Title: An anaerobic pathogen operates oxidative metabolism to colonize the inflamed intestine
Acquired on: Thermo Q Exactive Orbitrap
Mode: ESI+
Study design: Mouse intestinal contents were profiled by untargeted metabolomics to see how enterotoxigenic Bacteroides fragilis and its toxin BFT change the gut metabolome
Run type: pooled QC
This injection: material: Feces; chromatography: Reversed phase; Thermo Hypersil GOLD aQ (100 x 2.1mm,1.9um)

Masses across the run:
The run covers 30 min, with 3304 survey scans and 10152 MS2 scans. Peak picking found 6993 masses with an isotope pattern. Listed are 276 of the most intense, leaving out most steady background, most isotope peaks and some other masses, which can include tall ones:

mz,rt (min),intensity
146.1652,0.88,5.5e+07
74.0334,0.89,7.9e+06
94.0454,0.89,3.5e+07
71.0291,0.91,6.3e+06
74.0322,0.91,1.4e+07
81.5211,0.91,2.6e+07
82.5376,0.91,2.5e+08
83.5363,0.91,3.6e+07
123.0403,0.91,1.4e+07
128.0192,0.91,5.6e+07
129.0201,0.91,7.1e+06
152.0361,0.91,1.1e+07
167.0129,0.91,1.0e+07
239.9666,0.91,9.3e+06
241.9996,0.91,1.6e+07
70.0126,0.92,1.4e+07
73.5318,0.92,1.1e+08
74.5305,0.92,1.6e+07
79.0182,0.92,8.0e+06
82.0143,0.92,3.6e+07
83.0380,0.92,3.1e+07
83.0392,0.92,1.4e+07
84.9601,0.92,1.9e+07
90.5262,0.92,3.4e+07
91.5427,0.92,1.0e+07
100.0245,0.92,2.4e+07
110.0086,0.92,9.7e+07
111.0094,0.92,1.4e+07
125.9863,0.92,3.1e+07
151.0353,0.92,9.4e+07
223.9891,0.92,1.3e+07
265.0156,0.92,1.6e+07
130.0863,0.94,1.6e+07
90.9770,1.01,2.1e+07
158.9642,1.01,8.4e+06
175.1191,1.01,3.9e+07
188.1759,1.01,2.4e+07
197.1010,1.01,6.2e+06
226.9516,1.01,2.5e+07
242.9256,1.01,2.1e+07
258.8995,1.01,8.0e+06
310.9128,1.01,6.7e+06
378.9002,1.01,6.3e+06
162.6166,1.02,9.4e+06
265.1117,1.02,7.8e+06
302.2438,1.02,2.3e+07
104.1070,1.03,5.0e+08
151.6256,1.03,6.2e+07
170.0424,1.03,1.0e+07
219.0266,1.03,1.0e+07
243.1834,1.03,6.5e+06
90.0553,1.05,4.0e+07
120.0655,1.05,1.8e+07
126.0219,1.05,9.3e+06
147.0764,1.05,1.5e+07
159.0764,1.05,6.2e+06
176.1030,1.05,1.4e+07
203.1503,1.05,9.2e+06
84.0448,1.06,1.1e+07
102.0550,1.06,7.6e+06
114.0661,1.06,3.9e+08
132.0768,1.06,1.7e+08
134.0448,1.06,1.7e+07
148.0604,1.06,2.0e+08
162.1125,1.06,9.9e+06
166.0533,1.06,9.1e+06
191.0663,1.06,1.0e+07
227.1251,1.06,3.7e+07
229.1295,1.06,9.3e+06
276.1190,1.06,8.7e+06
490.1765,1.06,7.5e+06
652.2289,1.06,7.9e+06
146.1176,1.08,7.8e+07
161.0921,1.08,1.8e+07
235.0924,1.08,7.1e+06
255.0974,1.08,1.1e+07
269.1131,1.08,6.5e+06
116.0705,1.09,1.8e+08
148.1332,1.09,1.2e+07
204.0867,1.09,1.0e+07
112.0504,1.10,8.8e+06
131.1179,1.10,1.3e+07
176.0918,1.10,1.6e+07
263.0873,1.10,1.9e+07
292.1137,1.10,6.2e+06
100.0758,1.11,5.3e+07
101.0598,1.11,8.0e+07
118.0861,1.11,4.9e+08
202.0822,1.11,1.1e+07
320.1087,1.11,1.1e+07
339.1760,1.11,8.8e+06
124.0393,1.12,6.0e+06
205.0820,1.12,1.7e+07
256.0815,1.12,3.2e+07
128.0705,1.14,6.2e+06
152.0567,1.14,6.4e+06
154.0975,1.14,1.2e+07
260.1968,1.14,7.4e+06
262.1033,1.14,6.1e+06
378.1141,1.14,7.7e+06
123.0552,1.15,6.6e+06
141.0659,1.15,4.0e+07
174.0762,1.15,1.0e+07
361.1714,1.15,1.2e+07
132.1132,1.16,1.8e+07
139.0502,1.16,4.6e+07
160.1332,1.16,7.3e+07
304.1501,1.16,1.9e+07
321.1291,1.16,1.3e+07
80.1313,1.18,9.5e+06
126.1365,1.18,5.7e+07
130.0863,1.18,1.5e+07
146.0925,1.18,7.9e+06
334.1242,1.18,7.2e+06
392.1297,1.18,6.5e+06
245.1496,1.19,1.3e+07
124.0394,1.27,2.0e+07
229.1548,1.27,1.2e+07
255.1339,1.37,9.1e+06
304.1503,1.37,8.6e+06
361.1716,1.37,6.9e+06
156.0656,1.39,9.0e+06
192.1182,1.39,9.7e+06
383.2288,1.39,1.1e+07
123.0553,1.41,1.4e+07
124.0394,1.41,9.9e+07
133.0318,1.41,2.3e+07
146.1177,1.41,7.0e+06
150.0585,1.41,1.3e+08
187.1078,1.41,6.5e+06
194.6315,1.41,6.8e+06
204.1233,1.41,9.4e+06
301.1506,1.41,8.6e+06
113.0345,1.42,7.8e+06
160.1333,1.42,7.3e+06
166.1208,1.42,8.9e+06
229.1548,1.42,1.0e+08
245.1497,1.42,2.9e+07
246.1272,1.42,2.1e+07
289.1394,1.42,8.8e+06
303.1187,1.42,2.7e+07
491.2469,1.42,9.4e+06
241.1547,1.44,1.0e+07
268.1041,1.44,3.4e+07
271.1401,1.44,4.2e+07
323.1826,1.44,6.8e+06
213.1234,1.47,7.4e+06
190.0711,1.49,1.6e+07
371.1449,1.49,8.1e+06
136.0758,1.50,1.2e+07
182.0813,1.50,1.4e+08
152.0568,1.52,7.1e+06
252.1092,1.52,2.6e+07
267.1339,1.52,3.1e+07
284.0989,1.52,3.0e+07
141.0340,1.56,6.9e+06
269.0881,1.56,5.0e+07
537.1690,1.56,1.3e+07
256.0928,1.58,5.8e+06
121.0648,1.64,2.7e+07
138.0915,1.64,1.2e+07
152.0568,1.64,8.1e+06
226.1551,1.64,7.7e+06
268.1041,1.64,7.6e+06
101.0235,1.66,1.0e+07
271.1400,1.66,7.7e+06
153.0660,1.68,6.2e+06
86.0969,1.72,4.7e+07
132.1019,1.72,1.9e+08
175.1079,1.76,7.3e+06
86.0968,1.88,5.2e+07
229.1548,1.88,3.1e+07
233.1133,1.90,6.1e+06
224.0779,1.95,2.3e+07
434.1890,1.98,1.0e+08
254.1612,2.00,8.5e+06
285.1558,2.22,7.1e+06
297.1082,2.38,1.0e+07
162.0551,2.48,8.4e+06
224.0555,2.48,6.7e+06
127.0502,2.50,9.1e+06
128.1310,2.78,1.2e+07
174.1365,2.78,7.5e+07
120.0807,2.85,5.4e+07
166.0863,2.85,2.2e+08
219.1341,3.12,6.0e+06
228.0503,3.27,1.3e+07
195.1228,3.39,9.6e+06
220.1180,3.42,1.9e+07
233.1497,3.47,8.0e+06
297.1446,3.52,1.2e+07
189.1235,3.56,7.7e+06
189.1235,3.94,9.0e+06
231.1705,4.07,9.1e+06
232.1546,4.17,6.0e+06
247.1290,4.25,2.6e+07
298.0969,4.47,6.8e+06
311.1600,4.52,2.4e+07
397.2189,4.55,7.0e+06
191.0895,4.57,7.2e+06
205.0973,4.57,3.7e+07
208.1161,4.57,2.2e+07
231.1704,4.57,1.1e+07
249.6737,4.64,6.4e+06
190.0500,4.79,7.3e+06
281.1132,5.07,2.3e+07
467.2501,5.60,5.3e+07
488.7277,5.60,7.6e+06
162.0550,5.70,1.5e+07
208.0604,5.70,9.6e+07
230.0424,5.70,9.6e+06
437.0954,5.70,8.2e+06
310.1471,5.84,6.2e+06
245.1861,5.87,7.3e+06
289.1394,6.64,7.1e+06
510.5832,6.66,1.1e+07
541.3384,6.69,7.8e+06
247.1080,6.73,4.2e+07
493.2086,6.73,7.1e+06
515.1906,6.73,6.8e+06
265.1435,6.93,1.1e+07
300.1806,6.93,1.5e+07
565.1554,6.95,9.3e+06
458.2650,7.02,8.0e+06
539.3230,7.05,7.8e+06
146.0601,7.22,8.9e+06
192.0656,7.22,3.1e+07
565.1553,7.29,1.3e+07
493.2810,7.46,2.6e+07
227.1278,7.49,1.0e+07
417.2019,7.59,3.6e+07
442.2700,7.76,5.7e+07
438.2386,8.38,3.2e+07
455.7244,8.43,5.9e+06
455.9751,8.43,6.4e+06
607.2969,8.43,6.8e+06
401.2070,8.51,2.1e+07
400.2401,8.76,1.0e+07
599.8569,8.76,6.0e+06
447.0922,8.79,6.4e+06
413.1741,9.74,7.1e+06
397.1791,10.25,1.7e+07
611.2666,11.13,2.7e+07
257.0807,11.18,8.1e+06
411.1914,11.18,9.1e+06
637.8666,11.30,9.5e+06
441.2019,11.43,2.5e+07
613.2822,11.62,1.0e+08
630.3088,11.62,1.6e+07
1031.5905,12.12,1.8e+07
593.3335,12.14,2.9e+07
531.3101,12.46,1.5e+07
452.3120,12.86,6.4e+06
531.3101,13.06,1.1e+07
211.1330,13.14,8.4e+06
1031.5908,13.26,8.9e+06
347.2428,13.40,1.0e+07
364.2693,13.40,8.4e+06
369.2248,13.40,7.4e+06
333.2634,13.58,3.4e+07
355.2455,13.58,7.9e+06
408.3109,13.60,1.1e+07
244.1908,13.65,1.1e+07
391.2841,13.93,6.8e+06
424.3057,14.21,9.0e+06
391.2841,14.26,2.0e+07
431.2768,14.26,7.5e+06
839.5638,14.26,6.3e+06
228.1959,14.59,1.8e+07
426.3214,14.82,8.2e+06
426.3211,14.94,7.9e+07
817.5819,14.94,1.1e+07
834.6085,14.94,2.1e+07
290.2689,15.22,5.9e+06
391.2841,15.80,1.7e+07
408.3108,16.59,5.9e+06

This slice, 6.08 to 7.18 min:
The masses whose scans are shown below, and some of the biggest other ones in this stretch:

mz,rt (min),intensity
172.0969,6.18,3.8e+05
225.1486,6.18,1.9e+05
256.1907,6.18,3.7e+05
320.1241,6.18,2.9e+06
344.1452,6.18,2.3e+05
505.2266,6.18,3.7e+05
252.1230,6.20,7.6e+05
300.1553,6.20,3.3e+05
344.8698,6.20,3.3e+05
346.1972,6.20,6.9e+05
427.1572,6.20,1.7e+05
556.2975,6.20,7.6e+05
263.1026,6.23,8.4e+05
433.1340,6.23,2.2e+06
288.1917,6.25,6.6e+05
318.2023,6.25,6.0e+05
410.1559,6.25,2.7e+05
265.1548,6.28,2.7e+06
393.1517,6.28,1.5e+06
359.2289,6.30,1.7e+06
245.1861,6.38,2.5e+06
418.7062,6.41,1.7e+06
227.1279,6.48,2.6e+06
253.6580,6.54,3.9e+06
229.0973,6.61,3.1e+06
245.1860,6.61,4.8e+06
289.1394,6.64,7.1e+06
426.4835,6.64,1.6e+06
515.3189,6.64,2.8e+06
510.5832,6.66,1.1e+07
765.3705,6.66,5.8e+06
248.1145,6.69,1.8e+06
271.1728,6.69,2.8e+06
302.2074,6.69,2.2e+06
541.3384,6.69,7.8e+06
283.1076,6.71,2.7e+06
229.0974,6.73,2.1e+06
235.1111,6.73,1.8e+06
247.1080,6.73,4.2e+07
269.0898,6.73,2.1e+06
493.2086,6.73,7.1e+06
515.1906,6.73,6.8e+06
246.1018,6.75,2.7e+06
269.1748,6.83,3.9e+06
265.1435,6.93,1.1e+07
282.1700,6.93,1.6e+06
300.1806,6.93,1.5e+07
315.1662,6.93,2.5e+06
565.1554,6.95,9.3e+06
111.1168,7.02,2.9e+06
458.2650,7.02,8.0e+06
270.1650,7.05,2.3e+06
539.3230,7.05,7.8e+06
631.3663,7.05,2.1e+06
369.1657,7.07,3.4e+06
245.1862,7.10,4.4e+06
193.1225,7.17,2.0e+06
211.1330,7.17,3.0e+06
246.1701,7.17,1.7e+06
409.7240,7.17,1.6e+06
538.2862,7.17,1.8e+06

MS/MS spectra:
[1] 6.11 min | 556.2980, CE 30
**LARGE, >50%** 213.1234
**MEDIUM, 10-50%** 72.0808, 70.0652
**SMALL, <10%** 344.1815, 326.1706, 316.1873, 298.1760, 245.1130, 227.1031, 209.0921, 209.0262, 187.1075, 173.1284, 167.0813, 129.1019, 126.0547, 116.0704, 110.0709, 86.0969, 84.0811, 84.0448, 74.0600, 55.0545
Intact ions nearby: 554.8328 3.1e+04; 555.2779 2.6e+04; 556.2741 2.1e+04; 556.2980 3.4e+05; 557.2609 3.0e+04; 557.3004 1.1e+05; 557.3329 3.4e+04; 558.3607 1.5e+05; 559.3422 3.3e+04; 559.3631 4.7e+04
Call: C25H42N5O9+; most likely C25H41N5O9 as [M+H]+. No structure assigned. Likely class: Polypeptides.
Ranked candidates for C25H41N5O9 [M+H]+: 20% CC(=O)NC(C(=O)NC(C(=O)NC(C(=O)N1CCCC1C(=O)N1CCCC1C(=O)O)C(C)C)C(C)O)C(C)O (in silico) | 80% not listed

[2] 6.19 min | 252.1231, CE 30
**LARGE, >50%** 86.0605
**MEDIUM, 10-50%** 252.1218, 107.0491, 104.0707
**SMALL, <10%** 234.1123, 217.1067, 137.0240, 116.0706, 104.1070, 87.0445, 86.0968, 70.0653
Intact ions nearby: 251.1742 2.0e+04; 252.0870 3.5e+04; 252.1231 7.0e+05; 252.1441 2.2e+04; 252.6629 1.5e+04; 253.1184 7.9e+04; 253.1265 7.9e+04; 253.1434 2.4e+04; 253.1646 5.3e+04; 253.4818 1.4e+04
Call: Fragment formulas: 107.0491 C7H7O+, 104.0707 C4H10NO2+, 87.0445 C4H7O2+, 86.0605 C4H8NO+. C13H18NO4+; most likely C13H17NO4 as [M+H]+. No structure assigned. Likely class: Carboxylic acids and derivatives.
Ranked candidates for C13H17NO4 [M+H]+: 21% O=C(O)CCCNC(=O)CCc1ccc(O)cc1 (in silico) | 79% not listed

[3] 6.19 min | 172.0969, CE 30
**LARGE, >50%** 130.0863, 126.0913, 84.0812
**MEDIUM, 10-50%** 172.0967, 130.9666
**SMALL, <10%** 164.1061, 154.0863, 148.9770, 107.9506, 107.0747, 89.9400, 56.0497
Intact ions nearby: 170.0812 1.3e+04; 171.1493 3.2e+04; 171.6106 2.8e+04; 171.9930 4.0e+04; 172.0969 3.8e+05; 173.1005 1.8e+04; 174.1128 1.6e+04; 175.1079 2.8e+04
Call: Fragments: 130.0863 C6H12NO2+, 126.0913 C7H12NO+, 84.0812 C5H10N+. C8H14NO3+; most likely C8H13NO3 as [M+H]+. No structure assigned. Likely class: Carboxylic acids and derivatives.

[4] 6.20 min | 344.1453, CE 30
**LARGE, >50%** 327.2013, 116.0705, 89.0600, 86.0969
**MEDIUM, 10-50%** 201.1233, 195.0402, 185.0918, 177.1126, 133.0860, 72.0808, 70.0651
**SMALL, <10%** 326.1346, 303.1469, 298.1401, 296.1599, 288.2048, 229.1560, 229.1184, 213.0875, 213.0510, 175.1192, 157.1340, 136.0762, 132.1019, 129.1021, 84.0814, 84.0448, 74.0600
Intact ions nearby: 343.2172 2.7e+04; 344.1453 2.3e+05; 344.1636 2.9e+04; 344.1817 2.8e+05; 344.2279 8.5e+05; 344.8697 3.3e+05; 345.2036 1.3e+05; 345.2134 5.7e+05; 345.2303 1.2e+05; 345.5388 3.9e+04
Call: Ion formula probably C14H22N3O7+. The call may need more than this one scan. The spectrum may be mixed.

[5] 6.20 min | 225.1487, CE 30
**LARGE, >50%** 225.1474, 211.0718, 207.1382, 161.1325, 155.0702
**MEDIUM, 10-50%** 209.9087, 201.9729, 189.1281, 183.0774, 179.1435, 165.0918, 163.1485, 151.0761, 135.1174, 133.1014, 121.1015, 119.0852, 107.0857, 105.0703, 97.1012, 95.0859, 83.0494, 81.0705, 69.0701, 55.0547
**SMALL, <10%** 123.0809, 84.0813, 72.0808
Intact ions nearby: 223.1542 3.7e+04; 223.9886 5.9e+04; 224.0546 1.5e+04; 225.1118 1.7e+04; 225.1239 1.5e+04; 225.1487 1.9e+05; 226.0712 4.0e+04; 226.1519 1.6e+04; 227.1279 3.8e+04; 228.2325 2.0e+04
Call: C13H21O3+; most likely C13H20O3 as [M+H]+. No structure assigned.

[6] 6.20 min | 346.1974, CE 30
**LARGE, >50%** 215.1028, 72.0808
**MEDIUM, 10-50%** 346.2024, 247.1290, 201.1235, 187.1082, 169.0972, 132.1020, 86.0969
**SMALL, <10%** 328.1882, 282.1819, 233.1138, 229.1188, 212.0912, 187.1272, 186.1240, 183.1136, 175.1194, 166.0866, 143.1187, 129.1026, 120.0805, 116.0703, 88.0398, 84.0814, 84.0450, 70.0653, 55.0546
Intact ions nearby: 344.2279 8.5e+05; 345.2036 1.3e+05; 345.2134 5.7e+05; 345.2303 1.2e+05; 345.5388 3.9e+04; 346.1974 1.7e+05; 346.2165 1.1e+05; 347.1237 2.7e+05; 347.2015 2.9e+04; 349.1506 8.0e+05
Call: C15H28N3O6+; most likely C15H27N3O6 as [M+H]+. No structure assigned. Likely class: Polypeptides.
Ranked candidates for C15H27N3O6 [M+H]+: 9% Val-Asp-Ile, CCC(C)C(NC(=O)C(CC(=O)O)NC(=O)C(N)C(C)C)C(=O)O | 7% Val-Asp-Leu, CC(C)CC(NC(=O)C(CC(=O)O)NC(=O)C(N)C(C)C)C(=O)O | 84% not listed

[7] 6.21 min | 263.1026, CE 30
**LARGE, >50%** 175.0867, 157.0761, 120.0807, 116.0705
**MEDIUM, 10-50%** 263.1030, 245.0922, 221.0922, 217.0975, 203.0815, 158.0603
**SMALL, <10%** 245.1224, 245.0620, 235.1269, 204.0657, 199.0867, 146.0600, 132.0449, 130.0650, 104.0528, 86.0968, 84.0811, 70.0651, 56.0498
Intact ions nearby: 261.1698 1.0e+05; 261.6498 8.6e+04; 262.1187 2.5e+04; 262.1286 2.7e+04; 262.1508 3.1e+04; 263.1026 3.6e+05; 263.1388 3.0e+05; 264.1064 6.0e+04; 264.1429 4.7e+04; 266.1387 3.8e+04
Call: Assigned product ions: 175.0867 C10H11N2O+, 157.0761 C10H9N2+, 116.0705 C5H10NO2+. Composition C13H15N2O4+; not identified further.
Ranked candidates for C13H14N2O4 [M+H]+: 16% CC(=O)N1C(C(=O)O)CC2(O)c3ccccc3NC12 | 84% not listed

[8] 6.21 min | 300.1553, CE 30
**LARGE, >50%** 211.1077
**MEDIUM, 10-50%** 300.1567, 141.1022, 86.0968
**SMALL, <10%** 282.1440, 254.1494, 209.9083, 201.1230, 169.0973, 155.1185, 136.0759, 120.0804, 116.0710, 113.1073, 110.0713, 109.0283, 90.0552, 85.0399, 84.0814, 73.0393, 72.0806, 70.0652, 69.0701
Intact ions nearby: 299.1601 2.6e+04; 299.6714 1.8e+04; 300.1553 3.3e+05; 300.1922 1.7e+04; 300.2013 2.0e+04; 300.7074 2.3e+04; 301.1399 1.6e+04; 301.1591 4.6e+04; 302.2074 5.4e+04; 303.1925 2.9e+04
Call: C13H22N3O5+; most likely C13H21N3O5 as [M+H]+. No structure assigned. Likely class: Carboxylic acids and derivatives.

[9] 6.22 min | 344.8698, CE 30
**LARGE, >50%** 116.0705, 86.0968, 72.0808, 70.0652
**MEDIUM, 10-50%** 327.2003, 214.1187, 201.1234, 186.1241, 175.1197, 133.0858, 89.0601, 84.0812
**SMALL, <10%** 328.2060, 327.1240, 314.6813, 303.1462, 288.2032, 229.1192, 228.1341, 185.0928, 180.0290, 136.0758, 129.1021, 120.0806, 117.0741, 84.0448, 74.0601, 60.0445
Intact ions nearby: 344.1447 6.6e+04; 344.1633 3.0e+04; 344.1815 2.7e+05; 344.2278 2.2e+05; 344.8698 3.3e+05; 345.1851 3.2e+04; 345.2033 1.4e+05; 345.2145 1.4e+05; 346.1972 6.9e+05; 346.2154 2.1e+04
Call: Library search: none. No confident formula. Low-mass fragments fit 116.0705 C5H10NO2+, 89.0601 C4H9O2+, 86.0968 C5H12N+, 72.0808 C4H10N+, 70.0652 C4H8N+. Often a marker: 89.0601 (polyethylene glycol unit), 86.0968 (leucine or isoleucine immonium), 70.0652 (proline immonium); isomers are possible. The spectrum may be mixed.

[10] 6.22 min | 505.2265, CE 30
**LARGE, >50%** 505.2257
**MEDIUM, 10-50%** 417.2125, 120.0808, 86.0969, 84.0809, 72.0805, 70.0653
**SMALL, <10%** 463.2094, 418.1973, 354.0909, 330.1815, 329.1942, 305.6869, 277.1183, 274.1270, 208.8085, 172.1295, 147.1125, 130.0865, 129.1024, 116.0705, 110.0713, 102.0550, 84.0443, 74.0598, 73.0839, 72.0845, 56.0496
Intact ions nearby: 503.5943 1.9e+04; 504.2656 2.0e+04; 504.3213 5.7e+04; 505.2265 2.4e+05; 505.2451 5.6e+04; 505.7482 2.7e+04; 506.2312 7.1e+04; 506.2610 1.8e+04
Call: C22H34N4NaO8+; most likely C22H34N4O8 as [M+Na]+. No structure assigned. This ion alone may not settle the call.

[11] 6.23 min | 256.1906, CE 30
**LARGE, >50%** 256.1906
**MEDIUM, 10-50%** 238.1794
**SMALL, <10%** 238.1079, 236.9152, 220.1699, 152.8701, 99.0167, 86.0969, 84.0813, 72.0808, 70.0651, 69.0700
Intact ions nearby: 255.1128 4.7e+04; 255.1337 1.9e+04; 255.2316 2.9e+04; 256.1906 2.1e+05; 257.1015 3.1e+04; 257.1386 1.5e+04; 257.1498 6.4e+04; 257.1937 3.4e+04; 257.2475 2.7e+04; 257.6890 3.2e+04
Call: C14H26NO3+; most likely C14H25NO3 as [M+H]+. No structure assigned.

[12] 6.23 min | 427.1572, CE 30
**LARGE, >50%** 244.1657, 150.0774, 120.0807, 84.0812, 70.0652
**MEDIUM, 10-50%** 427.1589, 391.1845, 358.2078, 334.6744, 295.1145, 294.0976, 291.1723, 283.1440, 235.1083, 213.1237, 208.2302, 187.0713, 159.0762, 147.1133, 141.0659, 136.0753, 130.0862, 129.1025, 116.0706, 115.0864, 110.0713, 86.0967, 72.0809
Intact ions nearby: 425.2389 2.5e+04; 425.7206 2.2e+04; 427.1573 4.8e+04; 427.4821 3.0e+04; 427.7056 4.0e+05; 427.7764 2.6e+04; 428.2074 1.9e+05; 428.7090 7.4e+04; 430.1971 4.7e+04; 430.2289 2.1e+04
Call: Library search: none. Formula candidates: C16H23N6O8+, score 0.33. Mass differences fit C5H8O4 to 295.1145. Low-mass fragments fit 150.0774 C6H8N5+, 141.0659 C6H9N2O2+, 120.0807 C8H10N+, 84.0812 C5H10N+, 70.0652 C4H8N+. Often a marker: 120.0807 (phenylalanine immonium), 84.0812 (lysine or pipecolate immonium), 70.0652 (proline immonium); isomers are possible. The spectrum may be mixed.

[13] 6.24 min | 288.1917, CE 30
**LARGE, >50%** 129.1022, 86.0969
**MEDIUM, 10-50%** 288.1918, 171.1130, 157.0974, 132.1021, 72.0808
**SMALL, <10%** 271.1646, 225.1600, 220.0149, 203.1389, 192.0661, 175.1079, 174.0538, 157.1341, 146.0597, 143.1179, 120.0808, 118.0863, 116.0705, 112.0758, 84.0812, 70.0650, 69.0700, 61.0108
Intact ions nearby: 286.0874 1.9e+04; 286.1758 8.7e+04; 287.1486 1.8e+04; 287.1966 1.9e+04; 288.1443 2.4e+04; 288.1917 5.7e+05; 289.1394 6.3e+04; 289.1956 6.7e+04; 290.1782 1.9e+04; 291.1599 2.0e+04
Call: C13H26N3O4+; most likely C13H25N3O4 as [M+H]+. No structure assigned.
Ranked candidates for C13H25N3O4 [M+H]+: 32% Gly-Val-Leu, CC(C)CC(NC(=O)C(NC(=O)CN)C(C)C)C(=O)O | 7% Gly-Val-Ile, CCC(C)C(NC(=O)C(NC(=O)CN)C(C)C)C(=O)O | 61% not listed

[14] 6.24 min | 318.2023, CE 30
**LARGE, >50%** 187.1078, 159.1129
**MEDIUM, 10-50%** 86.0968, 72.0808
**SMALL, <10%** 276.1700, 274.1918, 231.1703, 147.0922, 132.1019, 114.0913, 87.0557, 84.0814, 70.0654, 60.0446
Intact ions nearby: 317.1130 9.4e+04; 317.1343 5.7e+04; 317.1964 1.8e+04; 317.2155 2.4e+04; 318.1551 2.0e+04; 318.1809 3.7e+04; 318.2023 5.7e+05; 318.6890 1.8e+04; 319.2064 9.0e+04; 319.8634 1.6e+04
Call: C14H28N3O5+; most likely C14H27N3O5 as [M+H]+. No structure assigned.
Ranked candidates for C14H27N3O5 [M+H]+: 15% Ser-Val-Leu, CC(C)CC(NC(=O)C(NC(=O)C(N)CO)C(C)C)C(=O)O | 12% Ser-Val-Ile, CCC(C)C(NC(=O)C(NC(=O)C(N)CO)C(C)C)C(=O)O | 73% not listed

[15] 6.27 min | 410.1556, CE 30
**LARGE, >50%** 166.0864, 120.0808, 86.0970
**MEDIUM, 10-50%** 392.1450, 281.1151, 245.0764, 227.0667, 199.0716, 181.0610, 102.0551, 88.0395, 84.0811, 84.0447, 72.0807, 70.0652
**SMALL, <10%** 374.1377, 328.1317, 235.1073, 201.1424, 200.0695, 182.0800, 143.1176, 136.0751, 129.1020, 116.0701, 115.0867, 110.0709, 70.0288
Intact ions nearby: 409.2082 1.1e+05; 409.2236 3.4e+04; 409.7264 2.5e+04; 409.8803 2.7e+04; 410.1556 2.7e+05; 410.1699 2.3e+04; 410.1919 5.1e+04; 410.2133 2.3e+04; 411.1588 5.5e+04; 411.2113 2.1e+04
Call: [M+H]+ of C18H23N3O8; a weak lead is Glu-Asp-Phe, NC(CCC(=O)O)C(=O)NC(CC(=O)O)C(=O)NC(Cc1ccccc1)C(=O)O or something close to it. Likely class: Polypeptides.

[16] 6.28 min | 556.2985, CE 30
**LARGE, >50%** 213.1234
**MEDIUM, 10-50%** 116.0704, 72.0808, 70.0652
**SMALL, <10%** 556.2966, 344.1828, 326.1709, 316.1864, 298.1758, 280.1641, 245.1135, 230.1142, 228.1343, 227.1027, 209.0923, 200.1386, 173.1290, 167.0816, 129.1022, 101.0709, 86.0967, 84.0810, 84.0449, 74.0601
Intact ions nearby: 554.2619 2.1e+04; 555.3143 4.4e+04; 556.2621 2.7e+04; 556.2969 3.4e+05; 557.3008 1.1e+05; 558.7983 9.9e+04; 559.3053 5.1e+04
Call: C25H42N5O9+; most likely C25H41N5O9 as [M+H]+. No structure assigned. Likely class: Polypeptides.
Ranked candidates for C25H41N5O9 [M+H]+: 20% CC(=O)NC(C(=O)NC(C(=O)NC(C(=O)N1CCCC1C(=O)N1CCCC1C(=O)O)C(C)C)C(C)O)C(C)O (in silico) | 80% not listed

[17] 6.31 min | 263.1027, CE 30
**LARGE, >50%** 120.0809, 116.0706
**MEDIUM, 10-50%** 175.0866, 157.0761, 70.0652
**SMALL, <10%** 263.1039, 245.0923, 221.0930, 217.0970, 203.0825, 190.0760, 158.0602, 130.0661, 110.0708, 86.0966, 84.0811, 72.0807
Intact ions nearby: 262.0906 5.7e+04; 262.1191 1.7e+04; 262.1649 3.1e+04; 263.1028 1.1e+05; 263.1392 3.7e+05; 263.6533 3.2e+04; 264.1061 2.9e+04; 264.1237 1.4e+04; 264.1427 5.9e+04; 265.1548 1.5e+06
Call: Assigned ions: 157.0761 C10H9N2+, 120.0809 C8H10N+, 116.0706 C5H10NO2+. C13H15N2O4+; most likely C13H14N2O4 as [M+H]+. No structure assigned. The spectrum may be mixed.
Ranked candidates for C13H14N2O4 [M+H]+: 16% CC(=O)N1C(C(=O)O)CC2(O)c3ccccc3NC12 | 84% not listed

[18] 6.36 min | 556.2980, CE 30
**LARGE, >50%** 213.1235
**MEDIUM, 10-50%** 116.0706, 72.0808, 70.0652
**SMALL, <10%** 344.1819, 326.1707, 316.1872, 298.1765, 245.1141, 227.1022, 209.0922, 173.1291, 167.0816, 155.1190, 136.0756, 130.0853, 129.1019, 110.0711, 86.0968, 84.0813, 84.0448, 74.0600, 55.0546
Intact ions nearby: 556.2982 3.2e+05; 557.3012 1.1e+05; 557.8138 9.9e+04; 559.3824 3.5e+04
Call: C25H42N5O9+; most likely C25H41N5O9 as [M+H]+. No structure assigned. Likely class: Polypeptides.
Ranked candidates for C25H41N5O9 [M+H]+: 20% CC(=O)NC(C(=O)NC(C(=O)NC(C(=O)N1CCCC1C(=O)N1CCCC1C(=O)O)C(C)C)C(C)O)C(C)O (in silico) | 80% not listed

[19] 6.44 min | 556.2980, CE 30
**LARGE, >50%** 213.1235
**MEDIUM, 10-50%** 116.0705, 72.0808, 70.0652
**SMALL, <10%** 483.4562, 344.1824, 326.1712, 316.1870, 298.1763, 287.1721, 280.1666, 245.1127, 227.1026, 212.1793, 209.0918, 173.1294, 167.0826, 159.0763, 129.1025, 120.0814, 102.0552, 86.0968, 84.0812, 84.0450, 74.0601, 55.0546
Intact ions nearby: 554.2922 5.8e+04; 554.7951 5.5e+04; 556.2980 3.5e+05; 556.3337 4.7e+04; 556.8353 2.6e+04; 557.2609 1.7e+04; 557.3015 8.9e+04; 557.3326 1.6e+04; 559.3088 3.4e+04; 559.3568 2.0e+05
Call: C25H42N5O9+; most likely C25H41N5O9 as [M+H]+. No structure assigned. Likely class: Polypeptides.
Ranked candidates for C25H41N5O9 [M+H]+: 20% CC(=O)NC(C(=O)NC(C(=O)NC(C(=O)N1CCCC1C(=O)N1CCCC1C(=O)O)C(C)C)C(C)O)C(C)O (in silico) | 80% not listed

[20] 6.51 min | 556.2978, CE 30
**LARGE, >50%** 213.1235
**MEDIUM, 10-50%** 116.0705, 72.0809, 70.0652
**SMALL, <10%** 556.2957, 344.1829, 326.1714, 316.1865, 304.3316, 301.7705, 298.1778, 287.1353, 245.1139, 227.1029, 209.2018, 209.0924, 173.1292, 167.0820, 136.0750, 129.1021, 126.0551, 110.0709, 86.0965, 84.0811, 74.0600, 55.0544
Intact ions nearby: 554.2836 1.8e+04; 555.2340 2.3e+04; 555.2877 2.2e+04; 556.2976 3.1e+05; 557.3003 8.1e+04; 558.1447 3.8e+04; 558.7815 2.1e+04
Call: Assigned product ions: 213.1235 C10H17N2O3+, 116.0705 C5H10NO2+, 72.0809 C4H10N+, 70.0652 C4H8N+. C25H42N5O9+; most likely C25H41N5O9 as [M+H]+. No structure assigned. Likely class: Polypeptides.
Ranked candidates for C25H41N5O9 [M+H]+: 20% CC(=O)NC(C(=O)NC(C(=O)NC(C(=O)N1CCCC1C(=O)N1CCCC1C(=O)O)C(C)C)C(C)O)C(C)O (in silico) | 80% not listed

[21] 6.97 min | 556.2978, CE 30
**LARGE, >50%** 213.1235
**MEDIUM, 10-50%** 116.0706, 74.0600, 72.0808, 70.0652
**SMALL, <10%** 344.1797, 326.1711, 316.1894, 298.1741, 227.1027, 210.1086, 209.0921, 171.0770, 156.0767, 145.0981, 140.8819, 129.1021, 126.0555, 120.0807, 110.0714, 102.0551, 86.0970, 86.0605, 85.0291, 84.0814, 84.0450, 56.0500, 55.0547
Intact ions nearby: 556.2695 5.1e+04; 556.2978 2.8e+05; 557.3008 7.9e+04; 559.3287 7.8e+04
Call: C25H42N5O9+; most likely C25H41N5O9 as [M+H]+. No structure assigned. Likely class: Polypeptides.
Ranked candidates for C25H41N5O9 [M+H]+: 20% CC(=O)NC(C(=O)NC(C(=O)NC(C(=O)N1CCCC1C(=O)N1CCCC1C(=O)O)C(C)C)C(C)O)C(C)O (in silico) | 80% not listed

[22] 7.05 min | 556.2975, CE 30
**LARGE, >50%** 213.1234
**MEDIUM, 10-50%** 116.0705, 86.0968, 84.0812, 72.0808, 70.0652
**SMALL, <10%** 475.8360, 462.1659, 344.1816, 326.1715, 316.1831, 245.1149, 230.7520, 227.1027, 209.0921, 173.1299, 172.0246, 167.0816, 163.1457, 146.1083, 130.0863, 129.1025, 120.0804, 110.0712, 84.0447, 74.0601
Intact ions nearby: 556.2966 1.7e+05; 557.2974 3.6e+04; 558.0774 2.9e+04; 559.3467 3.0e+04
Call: Assigned product ions: 213.1234 C10H17N2O3+, 72.0808 C4H10N+, 70.0652 C4H8N+. C25H42N5O9+; most likely C25H41N5O9 as [M+H]+. No structure assigned. Likely class: Polypeptides.
Ranked candidates for C25H41N5O9 [M+H]+: 20% CC(=O)NC(C(=O)NC(C(=O)NC(C(=O)N1CCCC1C(=O)N1CCCC1C(=O)O)C(C)C)C(C)O)C(C)O (in silico) | 80% not listed

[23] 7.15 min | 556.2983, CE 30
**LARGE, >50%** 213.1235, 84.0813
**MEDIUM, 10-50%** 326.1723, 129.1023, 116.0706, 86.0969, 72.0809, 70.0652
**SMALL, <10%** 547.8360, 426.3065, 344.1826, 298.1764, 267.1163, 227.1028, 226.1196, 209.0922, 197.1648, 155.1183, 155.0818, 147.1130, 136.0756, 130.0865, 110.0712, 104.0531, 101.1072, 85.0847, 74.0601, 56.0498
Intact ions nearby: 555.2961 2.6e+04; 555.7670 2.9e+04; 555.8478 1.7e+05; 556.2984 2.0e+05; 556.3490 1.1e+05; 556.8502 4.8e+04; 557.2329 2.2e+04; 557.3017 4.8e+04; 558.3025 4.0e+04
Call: C25H42N5O9+; most likely C25H41N5O9 as [M+H]+. No structure assigned. Likely class: Polypeptides. This scan alone may not settle the call. The spectrum may be mixed.
Ranked candidates for C25H41N5O9 [M+H]+: 18% CC(=O)NC(C(=O)NC(C(=O)NC(C(=O)N1CCCC1C(=O)N1CCCC1C(=O)O)C(C)C)C(C)O)C(C)O (in silico) | 82% not listed

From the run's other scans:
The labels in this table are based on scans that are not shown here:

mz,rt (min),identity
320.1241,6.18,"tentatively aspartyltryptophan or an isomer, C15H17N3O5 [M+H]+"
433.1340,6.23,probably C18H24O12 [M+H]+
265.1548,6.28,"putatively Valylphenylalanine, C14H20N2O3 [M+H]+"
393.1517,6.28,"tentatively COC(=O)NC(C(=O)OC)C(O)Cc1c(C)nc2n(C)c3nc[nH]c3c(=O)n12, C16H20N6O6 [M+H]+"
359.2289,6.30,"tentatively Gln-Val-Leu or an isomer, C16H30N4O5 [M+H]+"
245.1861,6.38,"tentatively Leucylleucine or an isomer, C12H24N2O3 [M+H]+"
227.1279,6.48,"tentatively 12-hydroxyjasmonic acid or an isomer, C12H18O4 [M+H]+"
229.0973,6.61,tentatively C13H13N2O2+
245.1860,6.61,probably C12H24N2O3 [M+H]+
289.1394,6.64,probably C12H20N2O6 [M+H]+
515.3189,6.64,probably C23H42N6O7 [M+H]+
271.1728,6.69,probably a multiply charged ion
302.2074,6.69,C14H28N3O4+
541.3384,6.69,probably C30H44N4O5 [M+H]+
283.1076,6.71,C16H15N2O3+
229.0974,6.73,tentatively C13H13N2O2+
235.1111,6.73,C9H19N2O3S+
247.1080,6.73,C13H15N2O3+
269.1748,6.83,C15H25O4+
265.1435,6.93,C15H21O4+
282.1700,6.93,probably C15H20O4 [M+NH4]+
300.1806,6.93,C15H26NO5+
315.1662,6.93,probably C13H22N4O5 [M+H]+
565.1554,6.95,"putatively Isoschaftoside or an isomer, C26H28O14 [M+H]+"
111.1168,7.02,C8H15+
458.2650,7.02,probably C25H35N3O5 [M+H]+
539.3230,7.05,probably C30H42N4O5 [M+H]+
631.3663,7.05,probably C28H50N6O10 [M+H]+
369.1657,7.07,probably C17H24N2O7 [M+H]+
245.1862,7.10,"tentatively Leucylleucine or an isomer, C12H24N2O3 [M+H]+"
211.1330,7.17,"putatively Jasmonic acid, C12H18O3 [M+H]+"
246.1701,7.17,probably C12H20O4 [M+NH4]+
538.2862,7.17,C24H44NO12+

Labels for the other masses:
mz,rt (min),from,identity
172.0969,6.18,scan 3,probably C8H13NO3 [M+H]+
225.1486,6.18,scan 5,probably C13H20O3 [M+H]+
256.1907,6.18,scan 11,probably C14H25NO3 [M+H]+
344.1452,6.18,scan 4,tentatively C14H22N3O7+ (the spectrum may be mixed)
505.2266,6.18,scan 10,probably C22H34N4O8 [M+Na]+
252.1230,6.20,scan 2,probably C13H17NO4 [M+H]+
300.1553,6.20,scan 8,probably C13H21N3O5 [M+H]+
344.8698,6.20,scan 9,no label
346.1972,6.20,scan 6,probably C15H27N3O6 [M+H]+
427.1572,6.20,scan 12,no label
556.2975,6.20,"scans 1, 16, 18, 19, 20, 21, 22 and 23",probably C25H41N5O9 [M+H]+
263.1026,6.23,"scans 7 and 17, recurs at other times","probably C13H14N2O4 [M+H]+ (the spectrum may be mixed) (perhaps background, or a peak's tail)"
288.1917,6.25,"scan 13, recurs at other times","probably C13H25N3O4 [M+H]+ (perhaps background, or a peak's tail)"
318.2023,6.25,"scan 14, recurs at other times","probably C14H27N3O5 [M+H]+ (perhaps background, or a peak's tail)"
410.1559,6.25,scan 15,"tentatively Glu-Asp-Phe or an isomer, C18H23N3O8 [M+H]+"
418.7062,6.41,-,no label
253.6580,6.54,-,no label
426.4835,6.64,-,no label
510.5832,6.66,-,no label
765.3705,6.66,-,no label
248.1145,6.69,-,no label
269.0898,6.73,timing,probably [M+Na]+ of the molecule that gives 247.1080 (C13H14N2O3)
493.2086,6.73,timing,probably [2M+H]+ of the molecule that gives 247.1080 (C13H14N2O3)
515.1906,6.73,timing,probably [2M+Na]+ of the molecule that gives 247.1080 (C13H14N2O3)
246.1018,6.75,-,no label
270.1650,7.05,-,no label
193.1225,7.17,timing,probably [M+H-H2O]+ of the molecule that gives 211.1330 (putatively Jasmonic acid)
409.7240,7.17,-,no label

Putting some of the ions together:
- At 6.73 min, 4 masses probably come from one molecule, C13H14N2O3: 247.1080 [M+H]+, 269.0898 [M+Na]+, 493.2086 [2M+H]+ and 515.1906 [2M+Na]+.
- At 7.17 min, 2 masses probably come from one molecule, putatively Jasmonic acid (C12H18O3): 211.1330 [M+H]+ and 193.1225 [M+H-H2O]+.